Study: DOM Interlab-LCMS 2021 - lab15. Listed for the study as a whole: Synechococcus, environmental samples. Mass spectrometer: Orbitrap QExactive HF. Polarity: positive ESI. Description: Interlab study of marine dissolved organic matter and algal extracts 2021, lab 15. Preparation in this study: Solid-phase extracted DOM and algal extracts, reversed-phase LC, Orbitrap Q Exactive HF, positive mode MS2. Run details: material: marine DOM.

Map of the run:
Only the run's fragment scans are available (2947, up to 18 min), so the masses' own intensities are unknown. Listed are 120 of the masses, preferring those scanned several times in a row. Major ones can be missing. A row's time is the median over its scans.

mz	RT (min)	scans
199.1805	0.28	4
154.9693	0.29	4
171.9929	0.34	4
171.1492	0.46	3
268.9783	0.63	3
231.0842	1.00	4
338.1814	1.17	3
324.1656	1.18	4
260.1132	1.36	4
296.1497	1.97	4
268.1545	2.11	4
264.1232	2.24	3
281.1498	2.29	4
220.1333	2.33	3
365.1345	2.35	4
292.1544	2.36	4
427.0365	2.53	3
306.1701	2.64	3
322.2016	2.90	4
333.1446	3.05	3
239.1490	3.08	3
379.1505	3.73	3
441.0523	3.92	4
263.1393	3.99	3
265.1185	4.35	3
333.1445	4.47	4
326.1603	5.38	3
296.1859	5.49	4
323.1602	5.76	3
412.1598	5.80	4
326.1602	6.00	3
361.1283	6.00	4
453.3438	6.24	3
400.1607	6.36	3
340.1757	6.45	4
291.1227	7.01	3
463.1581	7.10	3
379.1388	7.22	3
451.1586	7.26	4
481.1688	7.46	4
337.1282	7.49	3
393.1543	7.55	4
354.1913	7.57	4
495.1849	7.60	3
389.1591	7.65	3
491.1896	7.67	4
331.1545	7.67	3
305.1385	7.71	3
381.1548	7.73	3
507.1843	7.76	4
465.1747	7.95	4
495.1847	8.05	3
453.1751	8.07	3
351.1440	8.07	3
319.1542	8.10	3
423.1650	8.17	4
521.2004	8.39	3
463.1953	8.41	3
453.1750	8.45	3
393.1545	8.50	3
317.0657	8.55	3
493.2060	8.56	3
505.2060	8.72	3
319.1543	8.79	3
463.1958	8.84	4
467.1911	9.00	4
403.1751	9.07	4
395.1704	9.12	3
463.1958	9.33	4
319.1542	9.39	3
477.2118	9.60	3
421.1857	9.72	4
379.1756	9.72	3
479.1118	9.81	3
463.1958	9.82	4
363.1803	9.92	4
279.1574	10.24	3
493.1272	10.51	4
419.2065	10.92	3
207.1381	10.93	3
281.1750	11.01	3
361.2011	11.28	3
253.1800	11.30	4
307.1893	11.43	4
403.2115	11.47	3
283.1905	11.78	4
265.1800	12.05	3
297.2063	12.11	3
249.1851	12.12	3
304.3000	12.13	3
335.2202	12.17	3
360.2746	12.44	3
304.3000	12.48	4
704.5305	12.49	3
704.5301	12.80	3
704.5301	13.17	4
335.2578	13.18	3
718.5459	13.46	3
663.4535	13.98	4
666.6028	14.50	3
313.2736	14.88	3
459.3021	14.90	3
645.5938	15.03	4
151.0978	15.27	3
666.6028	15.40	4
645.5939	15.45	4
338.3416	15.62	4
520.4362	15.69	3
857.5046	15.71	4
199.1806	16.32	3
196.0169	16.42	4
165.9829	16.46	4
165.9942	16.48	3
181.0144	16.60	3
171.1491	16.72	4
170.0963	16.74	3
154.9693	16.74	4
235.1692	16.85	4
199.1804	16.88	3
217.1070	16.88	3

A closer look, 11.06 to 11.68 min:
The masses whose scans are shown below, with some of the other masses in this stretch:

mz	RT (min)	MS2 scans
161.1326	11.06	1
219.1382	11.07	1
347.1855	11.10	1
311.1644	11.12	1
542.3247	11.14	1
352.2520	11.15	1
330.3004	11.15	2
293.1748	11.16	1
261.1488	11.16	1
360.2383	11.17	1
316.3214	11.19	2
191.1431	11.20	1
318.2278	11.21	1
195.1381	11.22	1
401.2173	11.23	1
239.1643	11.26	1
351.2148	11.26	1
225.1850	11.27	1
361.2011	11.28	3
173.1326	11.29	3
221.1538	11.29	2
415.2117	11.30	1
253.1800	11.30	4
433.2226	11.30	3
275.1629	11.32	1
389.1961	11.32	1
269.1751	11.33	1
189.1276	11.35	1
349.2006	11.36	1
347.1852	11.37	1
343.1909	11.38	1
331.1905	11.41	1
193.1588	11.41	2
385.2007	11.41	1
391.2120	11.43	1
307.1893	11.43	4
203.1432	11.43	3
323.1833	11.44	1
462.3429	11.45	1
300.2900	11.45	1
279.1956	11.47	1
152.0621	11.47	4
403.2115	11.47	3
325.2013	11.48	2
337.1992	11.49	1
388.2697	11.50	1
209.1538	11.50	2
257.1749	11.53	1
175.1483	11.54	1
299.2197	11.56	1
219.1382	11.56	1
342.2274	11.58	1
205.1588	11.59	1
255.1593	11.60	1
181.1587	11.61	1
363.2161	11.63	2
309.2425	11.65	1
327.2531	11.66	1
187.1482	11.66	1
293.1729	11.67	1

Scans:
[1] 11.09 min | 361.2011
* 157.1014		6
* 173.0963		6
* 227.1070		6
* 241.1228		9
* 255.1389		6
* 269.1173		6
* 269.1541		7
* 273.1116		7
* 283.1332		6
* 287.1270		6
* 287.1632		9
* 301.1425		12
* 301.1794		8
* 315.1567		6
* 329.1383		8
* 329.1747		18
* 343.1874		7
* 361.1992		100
Small ions: 157.1014 C12H13+. No formula scored well. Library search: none.

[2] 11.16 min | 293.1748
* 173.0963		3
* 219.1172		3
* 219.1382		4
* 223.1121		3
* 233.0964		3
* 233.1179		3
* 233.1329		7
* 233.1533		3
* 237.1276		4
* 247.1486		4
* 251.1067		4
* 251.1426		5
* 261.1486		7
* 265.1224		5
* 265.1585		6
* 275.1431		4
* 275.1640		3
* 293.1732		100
Neutral losses: H2O to 275.1640, CH4O to 261.1486, C2H4O2 to 233.1533. No formula scored well. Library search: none.

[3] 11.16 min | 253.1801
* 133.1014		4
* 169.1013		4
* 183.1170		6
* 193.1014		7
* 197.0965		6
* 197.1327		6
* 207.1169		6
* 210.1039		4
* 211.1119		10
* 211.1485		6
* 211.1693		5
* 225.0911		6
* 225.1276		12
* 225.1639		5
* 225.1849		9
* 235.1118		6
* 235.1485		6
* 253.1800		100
Ion formula C15H25O3+; adduct and structure open.

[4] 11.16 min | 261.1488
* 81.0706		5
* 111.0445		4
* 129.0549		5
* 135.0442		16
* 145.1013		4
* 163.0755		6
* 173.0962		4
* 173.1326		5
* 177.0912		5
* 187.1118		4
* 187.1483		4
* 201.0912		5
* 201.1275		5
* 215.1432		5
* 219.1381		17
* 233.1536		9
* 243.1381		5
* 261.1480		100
Ion formula C16H21O3+; adduct and structure open.
Fragment ions:
81.0706 C6H9+
111.0445 C6H7O2+
129.0549 C6H9O3+
135.0442 C8H7O2+
145.1013 C11H13+
163.0755 C10H11O2+ (loss of C6H10O)
173.0962 C12H13O+ (loss of C4H8O2)
173.1326 C13H17+ (loss of C3H4O3)
177.0912 C11H13O2+ (loss of C5H8O)
187.1118 C13H15O+ (loss of C3H6O2)
187.1483 C14H19+ (loss of C2H2O3)
201.0912 C13H13O2+ (loss of C3H8O)
201.1275 C14H17O+ (loss of C2H4O2)
215.1432 C15H19O+ (loss of CH2O2)
219.1381 C14H19O2+ (loss of C2H2O)
233.1536 C15H21O2+ (loss of CO)
243.1381 C16H19O2+ (loss of H2O)
261.1480 precursor

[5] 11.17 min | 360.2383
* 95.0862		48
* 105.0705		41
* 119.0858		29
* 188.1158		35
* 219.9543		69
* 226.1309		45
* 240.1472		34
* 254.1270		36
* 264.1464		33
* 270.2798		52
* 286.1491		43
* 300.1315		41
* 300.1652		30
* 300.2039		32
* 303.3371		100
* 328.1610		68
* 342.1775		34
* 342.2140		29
Ion formula probably C18H34NO6+. This spectrum alone may not be enough to confirm it.

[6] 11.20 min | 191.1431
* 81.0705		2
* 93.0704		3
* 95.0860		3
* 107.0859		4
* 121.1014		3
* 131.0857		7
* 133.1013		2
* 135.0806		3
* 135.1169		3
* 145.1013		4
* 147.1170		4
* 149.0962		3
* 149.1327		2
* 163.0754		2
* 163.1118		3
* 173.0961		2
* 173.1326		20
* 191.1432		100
Ion formula C13H19O+; adduct and structure open.
Fragment ions:
81.0705 C6H9+
93.0704 C7H9+ (loss of C6H10O)
95.0860 C7H11+ (loss of C6H8O)
107.0859 C8H11+ (loss of C5H8O)
121.1014 C9H13+ (loss of C4H6O)
131.0857 C10H11+ (loss of C3H8O)
133.1013 C10H13+ (loss of C3H6O)
135.0806 C9H11O+ (loss of C4H8)
135.1169 C10H15+ (loss of C3H4O)
145.1013 C11H13+ (loss of C2H6O)
147.1170 C11H15+ (loss of C2H4O)
149.0962 C10H13O+ (loss of C3H6)
149.1327 C11H17+ (loss of C2H2O)
163.1118 C11H15O+ (loss of C2H4)
173.1326 C13H17+ (loss of H2O)
191.1432 precursor

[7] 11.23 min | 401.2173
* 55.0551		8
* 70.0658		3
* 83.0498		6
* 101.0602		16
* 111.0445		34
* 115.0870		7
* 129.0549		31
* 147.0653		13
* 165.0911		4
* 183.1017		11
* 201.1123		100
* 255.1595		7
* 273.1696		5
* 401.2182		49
Ion formula C20H33O8+; adduct and structure open. Class: Carboxylic acids and derivatives.
Fragment ions:
55.0551 C4H7+
83.0498 C5H7O+
101.0602 C5H9O2+
111.0445 C6H7O2+
129.0549 C6H9O3+
147.0653 C6H11O4+
165.0911 C10H13O2+
183.1017 C10H15O3+
201.1123 C10H17O4+
255.1595 C14H23O4+
273.1696 C14H25O5+
401.2182 precursor

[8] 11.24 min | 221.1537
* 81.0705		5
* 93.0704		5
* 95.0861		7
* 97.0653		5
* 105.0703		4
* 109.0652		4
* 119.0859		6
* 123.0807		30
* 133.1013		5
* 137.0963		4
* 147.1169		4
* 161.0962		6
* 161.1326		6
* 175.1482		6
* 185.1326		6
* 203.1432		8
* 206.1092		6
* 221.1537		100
Ion formula C14H21O2+; adduct and structure open.
Fragment ions:
81.0705 C6H9+
93.0704 C7H9+
95.0861 C7H11+
97.0653 C6H9O+
105.0703 C8H9+
109.0652 C7H9O+
119.0859 C9H11+
123.0807 C8H11O+ (loss of C6H10O)
133.1013 C10H13+ (loss of C4H8O2)
137.0963 C9H13O+ (loss of C5H8O)
147.1169 C11H15+ (loss of C3H6O2)
161.0962 C11H13O+ (loss of C3H8O)
161.1326 C12H17+ (loss of C2H4O2)
175.1482 C13H19+ (loss of CH2O2)
185.1326 C14H17+ (loss of 2 H2O)
203.1432 C14H19O+ (loss of H2O)
221.1537 precursor

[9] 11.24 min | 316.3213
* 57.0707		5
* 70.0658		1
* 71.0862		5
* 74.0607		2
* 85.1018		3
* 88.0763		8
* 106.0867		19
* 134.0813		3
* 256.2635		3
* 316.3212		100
Ion formula C19H42NO2+; adduct and structure open.
Fragment ions:
57.0707 C4H9+
71.0862 C5H11+
85.1018 C6H13+
256.2635 C16H34NO+ (loss of C3H8O)
316.3212 precursor

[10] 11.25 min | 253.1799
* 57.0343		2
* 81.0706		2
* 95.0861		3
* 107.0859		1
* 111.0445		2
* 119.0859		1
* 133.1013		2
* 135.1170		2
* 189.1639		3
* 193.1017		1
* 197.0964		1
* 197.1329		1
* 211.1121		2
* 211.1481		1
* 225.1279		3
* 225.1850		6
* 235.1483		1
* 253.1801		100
Ion formula C15H25O3+; adduct and structure open.
Fragment ions:
57.0343 C3H5O+
81.0706 C6H9+
95.0861 C7H11+
107.0859 C8H11+
111.0445 C6H7O2+
119.0859 C9H11+
133.1013 C10H13+
135.1170 C10H15+
189.1639 C14H21+ (loss of CH2O2 + H2O)
225.1850 C14H25O2+ (loss of CO)
253.1801 precursor

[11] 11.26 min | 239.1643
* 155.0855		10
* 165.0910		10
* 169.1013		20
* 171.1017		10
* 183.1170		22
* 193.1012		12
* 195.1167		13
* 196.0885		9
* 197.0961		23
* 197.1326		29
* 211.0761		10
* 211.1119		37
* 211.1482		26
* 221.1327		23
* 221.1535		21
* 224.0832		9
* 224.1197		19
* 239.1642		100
Ion formula probably C14H23O3+.

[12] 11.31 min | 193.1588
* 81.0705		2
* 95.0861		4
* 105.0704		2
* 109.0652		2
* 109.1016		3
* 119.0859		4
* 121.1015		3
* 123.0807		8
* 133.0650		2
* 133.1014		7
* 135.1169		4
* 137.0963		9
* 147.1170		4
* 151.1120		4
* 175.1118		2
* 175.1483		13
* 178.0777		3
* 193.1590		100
Ion formula C13H21O+; adduct and structure open.
Fragment ions:
81.0705 C6H9+
95.0861 C7H11+ (loss of C6H10O)
105.0704 C8H9+ (loss of C5H12O)
109.0652 C7H9O+ (loss of C6H12)
109.1016 C8H13+ (loss of C5H8O)
119.0859 C9H11+ (loss of C4H10O)
121.1015 C9H13+ (loss of C4H8O)
123.0807 C8H11O+ (loss of C5H10)
133.1014 C10H13+ (loss of C3H8O)
135.1169 C10H15+ (loss of C3H6O)
137.0963 C9H13O+ (loss of C4H8)
147.1170 C11H15+ (loss of C2H6O)
151.1120 C10H15O+ (loss of C3H6)
175.1483 C13H19+ (loss of H2O)
193.1590 precursor

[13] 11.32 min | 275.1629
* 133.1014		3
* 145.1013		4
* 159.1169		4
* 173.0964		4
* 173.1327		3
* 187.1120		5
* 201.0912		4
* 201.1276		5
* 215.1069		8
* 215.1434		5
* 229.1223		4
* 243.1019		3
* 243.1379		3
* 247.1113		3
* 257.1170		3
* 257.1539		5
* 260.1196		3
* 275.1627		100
Neutral losses: H2O to 257.1539, CH4O to 243.1379, C2H6O to 229.1223, C2H4O2 to 215.1434. Small ions: 173.1327 C13H17+, 159.1169 C12H15+, 145.1013 C11H13+, 133.1014 C10H13+. No formula scored well. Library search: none.

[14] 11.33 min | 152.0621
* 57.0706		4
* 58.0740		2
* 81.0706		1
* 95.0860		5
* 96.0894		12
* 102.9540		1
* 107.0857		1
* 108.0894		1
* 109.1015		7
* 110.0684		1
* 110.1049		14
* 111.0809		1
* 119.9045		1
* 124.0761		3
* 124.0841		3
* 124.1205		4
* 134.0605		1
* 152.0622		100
No formula scored well. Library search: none.

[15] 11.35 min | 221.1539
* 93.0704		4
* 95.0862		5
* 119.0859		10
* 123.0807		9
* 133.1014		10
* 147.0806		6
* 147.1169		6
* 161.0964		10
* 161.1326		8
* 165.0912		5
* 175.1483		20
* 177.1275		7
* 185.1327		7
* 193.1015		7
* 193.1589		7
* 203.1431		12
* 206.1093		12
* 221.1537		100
Ion formula C14H21O2+; adduct and structure open.
Fragment ions:
93.0704 C7H9+
95.0862 C7H11+
119.0859 C9H11+
123.0807 C8H11O+ (loss of C6H10O)
133.1014 C10H13+ (loss of C4H8O2)
147.0806 C10H11O+ (loss of C4H10O)
147.1169 C11H15+ (loss of C3H6O2)
161.0964 C11H13O+ (loss of C3H8O)
161.1326 C12H17+ (loss of C2H4O2)
165.0912 C10H13O2+ (loss of C4H8)
175.1483 C13H19+ (loss of CH2O2)
177.1275 C12H17O+ (loss of C2H4O)
185.1327 C14H17+ (loss of 2 H2O)
193.1589 C13H21O+ (loss of CO)
203.1431 C14H19O+ (loss of H2O)
221.1537 precursor

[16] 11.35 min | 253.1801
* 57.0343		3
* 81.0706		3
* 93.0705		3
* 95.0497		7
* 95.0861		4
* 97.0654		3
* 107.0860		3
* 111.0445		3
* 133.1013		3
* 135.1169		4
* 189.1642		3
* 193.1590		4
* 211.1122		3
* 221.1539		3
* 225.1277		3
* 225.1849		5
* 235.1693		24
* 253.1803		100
Ion formula C15H25O3+; adduct and structure open.
Fragment ions:
57.0343 C3H5O+
81.0706 C6H9+
93.0705 C7H9+
95.0497 C6H7O+
95.0861 C7H11+
97.0654 C6H9O+
107.0860 C8H11+
111.0445 C6H7O2+
133.1013 C10H13+
135.1169 C10H15+
189.1642 C14H21+ (loss of CH2O2 + H2O)
193.1590 C13H21O+ (loss of C2H4O2)
221.1539 C14H21O2+ (loss of CH4O)
225.1849 C14H25O2+ (loss of CO)
235.1693 C15H23O2+ (loss of H2O)
253.1803 precursor

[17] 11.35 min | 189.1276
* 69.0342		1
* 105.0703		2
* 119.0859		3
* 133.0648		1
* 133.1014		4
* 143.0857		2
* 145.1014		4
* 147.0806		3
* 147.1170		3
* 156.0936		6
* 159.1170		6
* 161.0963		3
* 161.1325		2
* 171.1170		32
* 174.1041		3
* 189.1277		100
Ion formula C13H17O+; adduct and structure open.
Fragment ions:
69.0342 C4H5O+
105.0703 C8H9+ (loss of C5H8O)
119.0859 C9H11+ (loss of C4H6O)
133.1014 C10H13+ (loss of C3H4O)
143.0857 C11H11+ (loss of C2H6O)
145.1014 C11H13+ (loss of C2H4O)
147.0806 C10H11O+ (loss of C3H6)
147.1170 C11H15+ (loss of C2H2O)
156.0936 C12H12+•
159.1170 C12H15+ (loss of CH2O)
161.0963 C11H13O+ (loss of C2H4)
161.1325 C12H17+ (loss of CO)
171.1170 C13H15+ (loss of H2O)
189.1277 precursor

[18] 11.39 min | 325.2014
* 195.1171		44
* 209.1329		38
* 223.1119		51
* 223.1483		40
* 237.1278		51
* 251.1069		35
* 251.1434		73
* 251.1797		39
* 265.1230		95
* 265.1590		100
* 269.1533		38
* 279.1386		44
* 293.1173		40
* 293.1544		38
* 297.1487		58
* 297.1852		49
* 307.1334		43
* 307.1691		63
Likely calcium adduct ion: CaC13H32N3O2Na+.

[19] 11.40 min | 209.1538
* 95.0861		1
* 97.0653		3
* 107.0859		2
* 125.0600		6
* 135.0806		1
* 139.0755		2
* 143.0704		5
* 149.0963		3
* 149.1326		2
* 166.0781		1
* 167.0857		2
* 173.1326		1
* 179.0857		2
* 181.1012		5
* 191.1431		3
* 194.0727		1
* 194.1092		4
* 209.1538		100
Ion formula C13H21O2+; adduct and structure open.
Fragment ions:
95.0861 C7H11+
97.0653 C6H9O+
107.0859 C8H11+
125.0600 C7H9O2+ (loss of C6H12)
135.0806 C9H11O+ (loss of C4H10O)
139.0755 C8H11O2+ (loss of C5H10)
149.0963 C10H13O+ (loss of C3H8O)
149.1326 C11H17+ (loss of C2H4O2)
173.1326 C13H17+ (loss of 2 H2O)
191.1431 C13H19O+ (loss of H2O)
209.1538 precursor

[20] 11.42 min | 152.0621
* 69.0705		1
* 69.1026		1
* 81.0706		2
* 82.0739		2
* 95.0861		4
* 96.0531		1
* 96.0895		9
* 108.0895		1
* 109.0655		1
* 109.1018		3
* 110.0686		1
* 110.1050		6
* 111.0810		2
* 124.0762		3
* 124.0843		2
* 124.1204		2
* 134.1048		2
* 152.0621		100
No formula scored well. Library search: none.

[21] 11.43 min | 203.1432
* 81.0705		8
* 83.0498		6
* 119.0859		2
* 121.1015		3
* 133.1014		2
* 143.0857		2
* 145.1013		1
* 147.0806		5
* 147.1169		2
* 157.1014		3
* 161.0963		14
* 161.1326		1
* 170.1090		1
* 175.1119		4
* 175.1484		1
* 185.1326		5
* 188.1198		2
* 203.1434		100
Ion formula C14H19O+; adduct and structure open.
Fragment ions:
81.0705 C6H9+
83.0498 C5H7O+
119.0859 C9H11+ (loss of C5H8O)
121.1015 C9H13+ (loss of C5H6O)
133.1014 C10H13+ (loss of C4H6O)
143.0857 C11H11+ (loss of C3H8O)
145.1013 C11H13+ (loss of C3H6O)
147.0806 C10H11O+ (loss of C4H8)
147.1169 C11H15+ (loss of C3H4O)
157.1014 C12H13+ (loss of C2H6O)
161.0963 C11H13O+ (loss of C3H6)
161.1326 C12H17+ (loss of C2H2O)
170.1090 C13H14+•
175.1119 C12H15O+ (loss of C2H4)
175.1484 C13H19+ (loss of CO)
185.1326 C14H17+ (loss of H2O)
188.1198 C13H16O+•
203.1434 precursor

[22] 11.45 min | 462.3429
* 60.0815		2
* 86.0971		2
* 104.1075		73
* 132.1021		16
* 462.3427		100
Ion formula C24H48NO7+; adduct and structure open.
Fragment ions:
104.1075 C5H14NO+
132.1021 C6H14NO2+
462.3427 precursor

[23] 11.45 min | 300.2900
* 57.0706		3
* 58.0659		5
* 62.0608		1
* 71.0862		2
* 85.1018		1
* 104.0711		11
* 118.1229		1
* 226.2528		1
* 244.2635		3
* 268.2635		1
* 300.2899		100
Ion formula C18H38NO2+; adduct and structure open.
Possible structures (probability):
laurcetium, CCCCCCCCCCCC[N+](C)(C)CC(=O)OCC as [M]+ (6%)
carboxymethyl-dimethyl-tetradecylazanium, CCCCCCCCCCCCCC[N+](C)(C)CC(=O)O as [M+H]+ (4%)
something else (90%)
Fragment ions:
57.0706 C4H9+
58.0659 C3H8N+
62.0608 C2H8NO+
71.0862 C5H11+
85.1018 C6H13+
104.0711 C4H10NO2+
118.1229 C6H16NO+
226.2528 C15H32N+ (loss of C3H6O2)
244.2635 C15H34NO+ (loss of C3H4O)
268.2635 C17H34NO+ (loss of CH4O)
300.2899 precursor

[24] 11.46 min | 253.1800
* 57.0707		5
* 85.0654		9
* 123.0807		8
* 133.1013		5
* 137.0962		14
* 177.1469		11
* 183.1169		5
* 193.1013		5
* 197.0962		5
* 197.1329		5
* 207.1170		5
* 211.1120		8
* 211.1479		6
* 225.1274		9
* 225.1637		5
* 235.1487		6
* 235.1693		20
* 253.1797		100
Ion formula C15H25O3+; adduct and structure open.
Fragment ions:
57.0707 C4H9+
85.0654 C5H9O+
123.0807 C8H11O+
133.1013 C10H13+
137.0962 C9H13O+
183.1169 C14H15+
235.1693 C15H23O2+ (loss of H2O)
253.1797 precursor

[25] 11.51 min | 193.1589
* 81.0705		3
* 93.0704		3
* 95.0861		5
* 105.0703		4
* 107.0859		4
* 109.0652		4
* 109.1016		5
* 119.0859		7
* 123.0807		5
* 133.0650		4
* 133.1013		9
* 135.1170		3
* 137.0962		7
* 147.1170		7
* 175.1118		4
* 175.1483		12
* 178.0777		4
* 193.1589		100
Ion formula C13H21O+; adduct and structure open.
Fragment ions:
81.0705 C6H9+
93.0704 C7H9+
95.0861 C7H11+ (loss of C6H10O)
105.0703 C8H9+ (loss of C5H12O)
107.0859 C8H11+ (loss of C5H10O)
109.0652 C7H9O+ (loss of C6H12)
109.1016 C8H13+ (loss of C5H8O)
119.0859 C9H11+ (loss of C4H10O)
123.0807 C8H11O+ (loss of C5H10)
133.1013 C10H13+ (loss of C3H8O)
135.1170 C10H15+ (loss of C3H6O)
137.0962 C9H13O+ (loss of C4H8)
147.1170 C11H15+ (loss of C2H6O)
175.1483 C13H19+ (loss of H2O)
193.1589 precursor

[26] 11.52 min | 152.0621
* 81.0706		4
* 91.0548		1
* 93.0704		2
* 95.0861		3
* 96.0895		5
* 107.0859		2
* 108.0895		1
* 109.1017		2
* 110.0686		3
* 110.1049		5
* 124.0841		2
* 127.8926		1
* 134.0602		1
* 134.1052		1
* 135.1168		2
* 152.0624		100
Small ions: 91.0548 C7H7+. No formula scored well. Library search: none.

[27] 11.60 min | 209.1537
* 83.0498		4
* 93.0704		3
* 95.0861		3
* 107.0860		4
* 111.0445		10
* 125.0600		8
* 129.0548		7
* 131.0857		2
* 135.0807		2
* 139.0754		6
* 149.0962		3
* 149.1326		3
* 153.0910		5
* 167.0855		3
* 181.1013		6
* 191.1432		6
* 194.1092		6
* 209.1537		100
Ion formula C13H21O2+; adduct and structure open.
Fragment ions:
83.0498 C5H7O+
93.0704 C7H9+
95.0861 C7H11+
107.0860 C8H11+
111.0445 C6H7O2+ (loss of C7H14)
125.0600 C7H9O2+ (loss of C6H12)
131.0857 C10H11+
135.0807 C9H11O+ (loss of C4H10O)
139.0754 C8H11O2+ (loss of C5H10)
149.0962 C10H13O+ (loss of C3H8O)
149.1326 C11H17+ (loss of C2H4O2)
153.0910 C9H13O2+ (loss of C4H8)
191.1432 C13H19O+ (loss of H2O)
209.1537 precursor

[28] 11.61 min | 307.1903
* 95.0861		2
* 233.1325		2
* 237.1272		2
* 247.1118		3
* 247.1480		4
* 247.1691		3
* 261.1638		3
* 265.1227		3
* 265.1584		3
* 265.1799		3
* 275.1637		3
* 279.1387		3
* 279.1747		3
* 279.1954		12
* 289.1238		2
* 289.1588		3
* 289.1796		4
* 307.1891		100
Neutral losses: H2O to 289.1796, CO to 279.1954, C2H2O to 265.1799, C2H4O2 to 247.1691. Small ions: 95.0861 C7H11+. No formula scored well. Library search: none.

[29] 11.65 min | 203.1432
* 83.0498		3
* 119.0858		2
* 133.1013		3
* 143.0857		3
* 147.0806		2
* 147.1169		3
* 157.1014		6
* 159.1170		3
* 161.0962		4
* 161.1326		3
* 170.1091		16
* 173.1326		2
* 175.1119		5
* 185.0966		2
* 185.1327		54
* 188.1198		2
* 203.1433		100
Ion formula C14H19O+; adduct and structure open.
Fragment ions:
83.0498 C5H7O+
133.1013 C10H13+ (loss of C4H6O)
143.0857 C11H11+ (loss of C3H8O)
147.1169 C11H15+ (loss of C3H4O)
157.1014 C12H13+ (loss of C2H6O)
159.1170 C12H15+ (loss of C2H4O)
161.0962 C11H13O+ (loss of C3H6)
161.1326 C12H17+ (loss of C2H2O)
170.1091 C13H14+•
173.1326 C13H17+ (loss of CH2O)
175.1119 C12H15O+ (loss of C2H4)
185.1327 C14H17+ (loss of H2O)
203.1433 precursor

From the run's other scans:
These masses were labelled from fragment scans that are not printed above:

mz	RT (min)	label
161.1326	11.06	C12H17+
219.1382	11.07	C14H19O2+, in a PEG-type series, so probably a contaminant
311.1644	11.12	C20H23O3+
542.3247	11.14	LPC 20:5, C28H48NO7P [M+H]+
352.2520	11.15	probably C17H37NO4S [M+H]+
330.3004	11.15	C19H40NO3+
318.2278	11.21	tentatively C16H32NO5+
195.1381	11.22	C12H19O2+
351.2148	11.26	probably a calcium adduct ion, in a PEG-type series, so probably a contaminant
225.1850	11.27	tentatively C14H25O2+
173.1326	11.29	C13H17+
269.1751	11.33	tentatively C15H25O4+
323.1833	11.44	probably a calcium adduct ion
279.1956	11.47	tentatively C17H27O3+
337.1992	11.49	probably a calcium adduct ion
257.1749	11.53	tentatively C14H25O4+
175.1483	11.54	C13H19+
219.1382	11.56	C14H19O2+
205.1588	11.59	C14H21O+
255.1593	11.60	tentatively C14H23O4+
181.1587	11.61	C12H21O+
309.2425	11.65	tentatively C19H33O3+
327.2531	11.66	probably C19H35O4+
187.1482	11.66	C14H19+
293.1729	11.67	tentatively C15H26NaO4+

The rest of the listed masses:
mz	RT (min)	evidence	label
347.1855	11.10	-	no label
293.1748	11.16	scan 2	no label
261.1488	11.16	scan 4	C16H21O3+
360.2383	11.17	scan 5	tentatively C18H34NO6+
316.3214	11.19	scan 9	C19H42NO2+
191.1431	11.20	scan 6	C13H19O+
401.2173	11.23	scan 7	C20H33O8+
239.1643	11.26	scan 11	tentatively C14H23O3+
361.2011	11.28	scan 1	no label
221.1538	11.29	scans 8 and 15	C14H21O2+
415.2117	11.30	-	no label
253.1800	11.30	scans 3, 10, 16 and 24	probably C15H25O3+
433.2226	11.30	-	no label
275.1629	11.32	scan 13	no label
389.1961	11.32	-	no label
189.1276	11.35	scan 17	C13H17O+
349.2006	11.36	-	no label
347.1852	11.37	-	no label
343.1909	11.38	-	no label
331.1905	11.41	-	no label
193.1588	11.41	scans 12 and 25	C13H21O+
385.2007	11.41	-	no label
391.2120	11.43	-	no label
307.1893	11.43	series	likely an ethoxylated polymer, one of a series 44.026 Da apart in neutral mass
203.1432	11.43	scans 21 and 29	C14H19O+
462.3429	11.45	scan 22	C24H48NO7+
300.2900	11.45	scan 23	C18H38NO2+
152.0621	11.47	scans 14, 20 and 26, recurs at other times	no label (perhaps background, or a peak's tail)
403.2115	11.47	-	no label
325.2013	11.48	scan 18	probably a calcium adduct ion
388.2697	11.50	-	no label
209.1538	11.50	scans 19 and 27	C13H21O2+
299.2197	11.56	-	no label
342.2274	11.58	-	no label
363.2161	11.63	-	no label